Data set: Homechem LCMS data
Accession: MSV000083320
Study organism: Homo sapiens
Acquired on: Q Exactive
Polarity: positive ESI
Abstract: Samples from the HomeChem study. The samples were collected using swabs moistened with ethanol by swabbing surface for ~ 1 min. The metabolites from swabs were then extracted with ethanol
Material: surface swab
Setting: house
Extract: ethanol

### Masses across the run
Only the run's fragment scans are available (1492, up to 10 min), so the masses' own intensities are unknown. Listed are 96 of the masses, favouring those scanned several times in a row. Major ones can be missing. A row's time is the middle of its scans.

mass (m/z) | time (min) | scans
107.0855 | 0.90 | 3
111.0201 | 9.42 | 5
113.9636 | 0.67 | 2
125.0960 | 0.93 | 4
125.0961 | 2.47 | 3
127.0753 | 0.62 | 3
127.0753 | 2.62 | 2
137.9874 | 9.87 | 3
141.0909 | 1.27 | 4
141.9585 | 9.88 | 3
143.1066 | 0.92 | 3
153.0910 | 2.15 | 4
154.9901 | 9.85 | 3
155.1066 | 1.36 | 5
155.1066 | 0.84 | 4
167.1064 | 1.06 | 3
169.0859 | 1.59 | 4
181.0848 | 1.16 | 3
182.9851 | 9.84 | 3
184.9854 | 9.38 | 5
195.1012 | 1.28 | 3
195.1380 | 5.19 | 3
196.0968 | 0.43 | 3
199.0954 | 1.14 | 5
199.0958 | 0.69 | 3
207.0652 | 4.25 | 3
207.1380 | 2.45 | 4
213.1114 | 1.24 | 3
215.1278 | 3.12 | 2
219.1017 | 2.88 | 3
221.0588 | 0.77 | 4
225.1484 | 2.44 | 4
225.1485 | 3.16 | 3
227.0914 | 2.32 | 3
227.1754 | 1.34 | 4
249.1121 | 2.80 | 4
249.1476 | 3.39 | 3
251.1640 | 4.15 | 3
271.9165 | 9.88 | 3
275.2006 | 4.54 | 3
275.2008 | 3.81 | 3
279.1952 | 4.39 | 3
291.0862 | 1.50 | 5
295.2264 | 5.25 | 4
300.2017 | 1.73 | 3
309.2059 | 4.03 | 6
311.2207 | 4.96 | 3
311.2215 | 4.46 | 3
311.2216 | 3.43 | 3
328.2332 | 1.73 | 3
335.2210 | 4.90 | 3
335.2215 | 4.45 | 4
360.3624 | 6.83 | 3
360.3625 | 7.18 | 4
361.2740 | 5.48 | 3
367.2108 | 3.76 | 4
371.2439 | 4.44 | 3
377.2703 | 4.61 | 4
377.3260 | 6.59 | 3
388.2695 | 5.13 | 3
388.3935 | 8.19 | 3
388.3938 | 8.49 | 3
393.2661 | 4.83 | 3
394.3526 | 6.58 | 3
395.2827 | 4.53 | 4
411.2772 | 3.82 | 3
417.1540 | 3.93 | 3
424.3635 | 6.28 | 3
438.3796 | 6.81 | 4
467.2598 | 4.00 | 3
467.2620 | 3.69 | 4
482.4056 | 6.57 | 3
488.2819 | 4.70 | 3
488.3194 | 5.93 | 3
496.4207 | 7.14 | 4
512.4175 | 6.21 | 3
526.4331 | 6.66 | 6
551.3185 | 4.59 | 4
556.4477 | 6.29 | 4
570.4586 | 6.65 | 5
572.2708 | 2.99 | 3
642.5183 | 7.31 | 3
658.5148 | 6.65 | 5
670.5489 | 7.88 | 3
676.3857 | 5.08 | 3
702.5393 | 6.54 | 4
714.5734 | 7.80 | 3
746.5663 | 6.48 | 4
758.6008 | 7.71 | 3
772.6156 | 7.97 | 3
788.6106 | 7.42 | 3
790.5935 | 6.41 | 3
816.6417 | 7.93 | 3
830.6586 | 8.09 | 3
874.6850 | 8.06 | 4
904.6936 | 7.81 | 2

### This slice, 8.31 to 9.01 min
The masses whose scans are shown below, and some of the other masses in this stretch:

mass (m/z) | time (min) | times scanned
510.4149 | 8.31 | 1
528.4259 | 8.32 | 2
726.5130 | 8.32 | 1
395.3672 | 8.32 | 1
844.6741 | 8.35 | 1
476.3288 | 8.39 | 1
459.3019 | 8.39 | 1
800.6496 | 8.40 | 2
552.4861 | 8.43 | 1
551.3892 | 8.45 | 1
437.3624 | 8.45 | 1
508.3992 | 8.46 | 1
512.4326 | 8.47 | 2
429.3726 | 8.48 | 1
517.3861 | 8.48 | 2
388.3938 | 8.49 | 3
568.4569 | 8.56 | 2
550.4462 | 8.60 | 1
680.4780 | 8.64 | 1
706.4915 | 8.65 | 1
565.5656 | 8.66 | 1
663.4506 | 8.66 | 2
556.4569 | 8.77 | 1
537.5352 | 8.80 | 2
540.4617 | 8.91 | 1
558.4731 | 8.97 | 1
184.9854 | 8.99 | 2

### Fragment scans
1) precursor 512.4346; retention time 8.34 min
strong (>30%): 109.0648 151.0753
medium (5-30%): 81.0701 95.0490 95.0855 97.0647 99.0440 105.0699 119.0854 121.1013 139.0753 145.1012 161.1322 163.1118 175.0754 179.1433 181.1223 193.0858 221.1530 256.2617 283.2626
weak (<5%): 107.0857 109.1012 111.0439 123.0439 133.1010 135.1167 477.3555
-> By mass alone: 163.1118 C11H15O+, 161.1322 C12H17+, 145.1012 C11H13+, 121.1013 C9H13+, 119.0854 C9H11+, 109.0648 C7H9O+, 105.0699 C8H9+, 99.0440 C5H7O2+, 97.0647 C6H9O+, 95.0855 C7H11+, 95.0490 C6H7O+, 81.0701 C6H9+.

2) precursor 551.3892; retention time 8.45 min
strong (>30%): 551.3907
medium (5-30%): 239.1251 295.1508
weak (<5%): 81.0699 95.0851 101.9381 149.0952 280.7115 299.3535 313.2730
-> Tentative composition C30H56NaO7+.
Assigned peaks:
  m/z 551.3907 C30H56NaO7+ precursor
  m/z 313.2730 C19H37O3+
  m/z 295.1508 C14H24NaO5+
  m/z 239.1251 C11H20NaO4+
  m/z 149.0952 C10H13O+
  m/z 95.0851 C7H11+
  m/z 81.0699 C6H9+

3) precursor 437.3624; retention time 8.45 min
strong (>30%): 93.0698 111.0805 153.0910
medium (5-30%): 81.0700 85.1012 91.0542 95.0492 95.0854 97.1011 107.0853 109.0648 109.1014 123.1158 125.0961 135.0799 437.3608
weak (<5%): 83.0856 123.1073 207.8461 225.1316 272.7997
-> The ion is C27H49O4+.
Assigned peaks:
  m/z 437.3608 C27H49O4+ precursor
  m/z 153.0910 C9H13O2+
  m/z 135.0799 C9H11O+
  m/z 125.0961 C8H13O+
  m/z 111.0805 C7H11O+
  m/z 109.1014 C8H13+
  m/z 109.0648 C7H9O+
  m/z 107.0853 C8H11+
  m/z 97.1011 C7H13+
  m/z 95.0854 C7H11+
  m/z 95.0492 C6H7O+
  m/z 93.0698 C7H9+
  m/z 91.0542 C7H7+
  m/z 85.1012 C6H13+
  m/z 81.0700 C6H9+

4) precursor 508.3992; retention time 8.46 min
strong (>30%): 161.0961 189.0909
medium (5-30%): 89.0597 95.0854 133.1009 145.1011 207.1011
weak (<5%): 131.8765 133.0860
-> Precursor ion composition C30H54NO5+; no structure assigned.
Assigned peaks:
  m/z 207.1011 C12H15O3+
  m/z 189.0909 C12H13O2+
  m/z 161.0961 C11H13O+
  m/z 145.1011 C11H13+
  m/z 133.1009 C10H13+
  m/z 95.0854 C7H11+

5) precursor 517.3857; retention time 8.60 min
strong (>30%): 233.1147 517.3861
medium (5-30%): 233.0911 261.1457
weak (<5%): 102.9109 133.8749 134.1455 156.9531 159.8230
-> Likely formula C30H54O5 ([M+Na]+, ion C30H54NaO5+). Another ion of the same compound would help confirm this.
Assigned peaks:
  m/z 517.3861 C30H54NaO5+ precursor
  m/z 261.1457 C14H22NaO3+
  m/z 233.1147 C12H18NaO3+

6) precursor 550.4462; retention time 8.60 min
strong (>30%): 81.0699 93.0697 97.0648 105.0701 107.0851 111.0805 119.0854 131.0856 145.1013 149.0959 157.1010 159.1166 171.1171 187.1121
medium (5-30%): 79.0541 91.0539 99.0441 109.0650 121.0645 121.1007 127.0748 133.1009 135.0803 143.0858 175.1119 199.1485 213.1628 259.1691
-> Likely formula C33H56O5 ([M+NH4]+, ion C33H60NO5+).
Assigned peaks:
  m/z 259.1691 C17H23O2+
  m/z 213.1628 C16H21+
  m/z 199.1485 C15H19+
  m/z 187.1121 C13H15O+
  m/z 175.1119 C12H15O+
  m/z 171.1171 C13H15+
  m/z 159.1166 C12H15+
  m/z 157.1010 C12H13+
  m/z 149.0959 C10H13O+
  m/z 145.1013 C11H13+
  m/z 143.0858 C11H11+
  m/z 135.0803 C9H11O+
  m/z 133.1009 C10H13+
  m/z 131.0856 C10H11+
  m/z 127.0748 C7H11O2+
  m/z 121.1007 C9H13+
  m/z 121.0645 C8H9O+
  m/z 119.0854 C9H11+
  m/z 111.0805 C7H11O+
  m/z 109.0650 C7H9O+
  m/z 107.0851 C8H11+
  m/z 105.0701 C8H9+
  m/z 99.0441 C5H7O2+
  m/z 97.0648 C6H9O+
  m/z 93.0697 C7H9+
  m/z 91.0539 C7H7+
  m/z 81.0699 C6H9+
  m/z 79.0541 C6H7+

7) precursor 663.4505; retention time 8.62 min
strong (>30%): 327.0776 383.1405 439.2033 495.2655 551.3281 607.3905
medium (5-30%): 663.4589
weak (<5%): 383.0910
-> The ion is C42H64O4P+. Likely class: Organic phosphoric acids and derivatives.
Assigned peaks:
  m/z 663.4589 C42H64O4P+ precursor
  m/z 607.3905 C38H56O4P+
  m/z 551.3281 C34H48O4P+
  m/z 495.2655 C30H40O4P+
  m/z 439.2033 C26H32O4P+
  m/z 383.1405 C22H24O4P+
  m/z 327.0776 C18H16O4P+

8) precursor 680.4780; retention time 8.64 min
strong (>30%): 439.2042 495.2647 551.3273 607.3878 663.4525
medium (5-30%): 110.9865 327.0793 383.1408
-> Likely Tris(2,4-di-tert-butylphenyl)phosphate, CC(C)(C)c1ccc(OP(=O)(Oc2ccc(C(C)(C)C)cc2C(C)(C)C)Oc2ccc(C(C)(C)C)cc2C(C)(C)C)c(C(C)(C)C)c1 (C42H63O4P, [M+NH4]+). Likely class: Organic phosphoric acids and derivatives.
Candidates for C42H63O4P [M+NH4]+, with the chance of each:
  Tris(2,4-di-tert-butylphenyl)phosphate, CC(C)(C)c1ccc(OP(=O)(Oc2ccc(C(C)(C)C)cc2C(C)(C)C)Oc2ccc(C(C)(C)C)cc2C(C)(C)C)c(C(C)(C)C)c1, p=84%
  something else, p=16%
Assigned peaks:
  m/z 663.4525 C42H64O4P+
  m/z 551.3273 C34H48O4P+
  m/z 495.2647 C30H40O4P+
  m/z 439.2042 C26H32O4P+
  m/z 383.1408 C22H24O4P+

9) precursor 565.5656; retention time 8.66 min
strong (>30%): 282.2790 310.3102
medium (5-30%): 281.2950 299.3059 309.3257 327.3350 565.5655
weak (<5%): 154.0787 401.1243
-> [M+H]+ of C36H72N2O2; probably N-[2-(hexadecanoylamino)ethyl]octadecanamide, CCCCCCCCCCCCCCCCCC(=O)NCCNC(=O)CCCCCCCCCCCCCCC or a near isomer.
Assigned peaks:
  m/z 565.5655 C36H73N2O2+ precursor
  m/z 310.3102 C20H40NO+
  m/z 309.3257 C20H41N2+
  m/z 299.3059 C18H39N2O+
  m/z 282.2790 C18H36NO+
  m/z 281.2950 C18H37N2+

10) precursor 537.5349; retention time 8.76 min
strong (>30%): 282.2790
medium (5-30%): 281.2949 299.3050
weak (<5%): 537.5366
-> [M+H]+ of C34H68N2O2; probably N-[2-(hexadecanoylamino)ethyl]hexadecanamide, CCCCCCCCCCCCCCCC(=O)NCCNC(=O)CCCCCCCCCCCCCCC or a near isomer. Likely class: Fatty Acyls.
Assigned peaks:
  m/z 537.5366 C34H69N2O2+ precursor
  m/z 299.3050 C18H39N2O+
  m/z 282.2790 C18H36NO+
  m/z 281.2949 C18H37N2+

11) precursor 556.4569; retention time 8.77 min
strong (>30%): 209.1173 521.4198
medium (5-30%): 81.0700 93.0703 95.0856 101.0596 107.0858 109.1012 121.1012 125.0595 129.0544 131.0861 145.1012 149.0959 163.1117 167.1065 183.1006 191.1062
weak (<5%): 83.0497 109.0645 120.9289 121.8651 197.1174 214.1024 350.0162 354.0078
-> Likely formula C32H58O6 ([M+NH4]+, ion C32H62NO6+).
Assigned peaks:
  m/z 521.4198 C32H57O5+
  m/z 209.1173 C12H17O3+
  m/z 197.1174 C11H17O3+
  m/z 191.1062 C12H15O2+
  m/z 183.1006 C10H15O3+
  m/z 167.1065 C10H15O2+
  m/z 163.1117 C11H15O+
  m/z 149.0959 C10H13O+
  m/z 145.1012 C11H13+
  m/z 131.0861 C10H11+
  m/z 129.0544 C6H9O3+
  m/z 125.0595 C7H9O2+
  m/z 121.1012 C9H13+
  m/z 109.1012 C8H13+
  m/z 107.0858 C8H11+
  m/z 101.0596 C5H9O2+
  m/z 95.0856 C7H11+
  m/z 93.0703 C7H9+
  m/z 83.0497 C5H7O+
  m/z 81.0700 C6H9+

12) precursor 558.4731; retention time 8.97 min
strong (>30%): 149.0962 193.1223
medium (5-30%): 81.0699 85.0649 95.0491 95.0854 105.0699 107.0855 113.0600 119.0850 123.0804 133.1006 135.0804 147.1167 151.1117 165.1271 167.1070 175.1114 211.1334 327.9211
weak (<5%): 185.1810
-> Formula C32H60O6 ([M+NH4]+), rings plus double bonds: 3. No structure assigned.
Assigned peaks:
  m/z 211.1334 C12H19O3+
  m/z 193.1223 C12H17O2+
  m/z 175.1114 C12H15O+
  m/z 167.1070 C10H15O2+
  m/z 165.1271 C11H17O+
  m/z 151.1117 C10H15O+
  m/z 149.0962 C10H13O+
  m/z 147.1167 C11H15+
  m/z 135.0804 C9H11O+
  m/z 133.1006 C10H13+
  m/z 123.0804 C8H11O+
  m/z 119.0850 C9H11+
  m/z 113.0600 C6H9O2+
  m/z 107.0855 C8H11+
  m/z 105.0699 C8H9+
  m/z 95.0854 C7H11+
  m/z 95.0491 C6H7O+
  m/z 85.0649 C5H9O+
  m/z 81.0699 C6H9+

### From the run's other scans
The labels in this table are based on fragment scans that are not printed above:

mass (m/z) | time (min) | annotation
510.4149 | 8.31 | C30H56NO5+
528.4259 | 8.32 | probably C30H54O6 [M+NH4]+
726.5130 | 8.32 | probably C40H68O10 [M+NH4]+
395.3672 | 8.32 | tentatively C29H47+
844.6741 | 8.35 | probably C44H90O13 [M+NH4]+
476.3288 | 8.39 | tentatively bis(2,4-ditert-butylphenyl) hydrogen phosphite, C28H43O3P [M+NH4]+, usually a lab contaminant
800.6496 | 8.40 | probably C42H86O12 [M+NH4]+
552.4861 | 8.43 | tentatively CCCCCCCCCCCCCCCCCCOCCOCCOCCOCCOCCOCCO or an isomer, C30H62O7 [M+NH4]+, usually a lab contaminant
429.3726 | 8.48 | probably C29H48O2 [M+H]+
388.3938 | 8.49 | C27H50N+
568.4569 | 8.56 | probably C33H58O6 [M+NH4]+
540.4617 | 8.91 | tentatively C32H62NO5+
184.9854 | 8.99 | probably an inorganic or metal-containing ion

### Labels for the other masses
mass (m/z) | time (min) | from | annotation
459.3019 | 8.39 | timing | probably [M+H]+ of the molecule that gives 476.3288 (C28H43O3P), usually a lab contaminant
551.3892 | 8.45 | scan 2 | tentatively C30H56NaO7+
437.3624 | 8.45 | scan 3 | C27H49O4+
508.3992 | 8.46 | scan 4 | C30H54NO5+
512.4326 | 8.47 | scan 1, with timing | probably [M+NH4]+ of the molecule that gives 517.3861 (C30H54O5)
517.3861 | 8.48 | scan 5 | probably C30H54O5 [M+Na]+
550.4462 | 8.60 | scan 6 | probably C33H56O5 [M+NH4]+
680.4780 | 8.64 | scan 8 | likely Tris(2,4-di-tert-butylphenyl)phosphate, C42H63O4P [M+NH4]+, usually a lab contaminant
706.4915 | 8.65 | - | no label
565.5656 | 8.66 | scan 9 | likely N-[2-(hexadecanoylamino)ethyl]octadecanamide or an isomer, C36H72N2O2 [M+H]+, usually a lab contaminant
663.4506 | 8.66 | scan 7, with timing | probably [M+H]+ of the molecule that gives 680.4780 (likely Tris(2,4-di-tert-butylphenyl)phosphate), usually a lab contaminant
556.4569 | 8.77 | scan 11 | probably C32H58O6 [M+NH4]+
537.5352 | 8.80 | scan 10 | likely N-[2-(hexadecanoylamino)ethyl]hexadecanamide or an isomer, C34H68N2O2 [M+H]+, usually a lab contaminant
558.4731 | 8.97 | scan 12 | probably C32H60O6 [M+NH4]+

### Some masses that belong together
- At 8.39 min, 2 masses probably come from one molecule, tentatively bis(2,4-ditert-butylphenyl) hydrogen phosphite (C28H43O3P), usually a lab contaminant: 476.3288 [M+NH4]+ and 459.3019 [M+H]+.
- At 8.48 min, 2 masses probably come from one molecule, C30H54O5: 517.3861 [M+Na]+ and 512.4326 [M+NH4]+.
- At 8.64 min, 2 masses probably come from one molecule, likely Tris(2,4-di-tert-butylphenyl)phosphate (C42H63O4P), usually a lab contaminant: 680.4780 [M+NH4]+ and 663.4506 [M+H]+.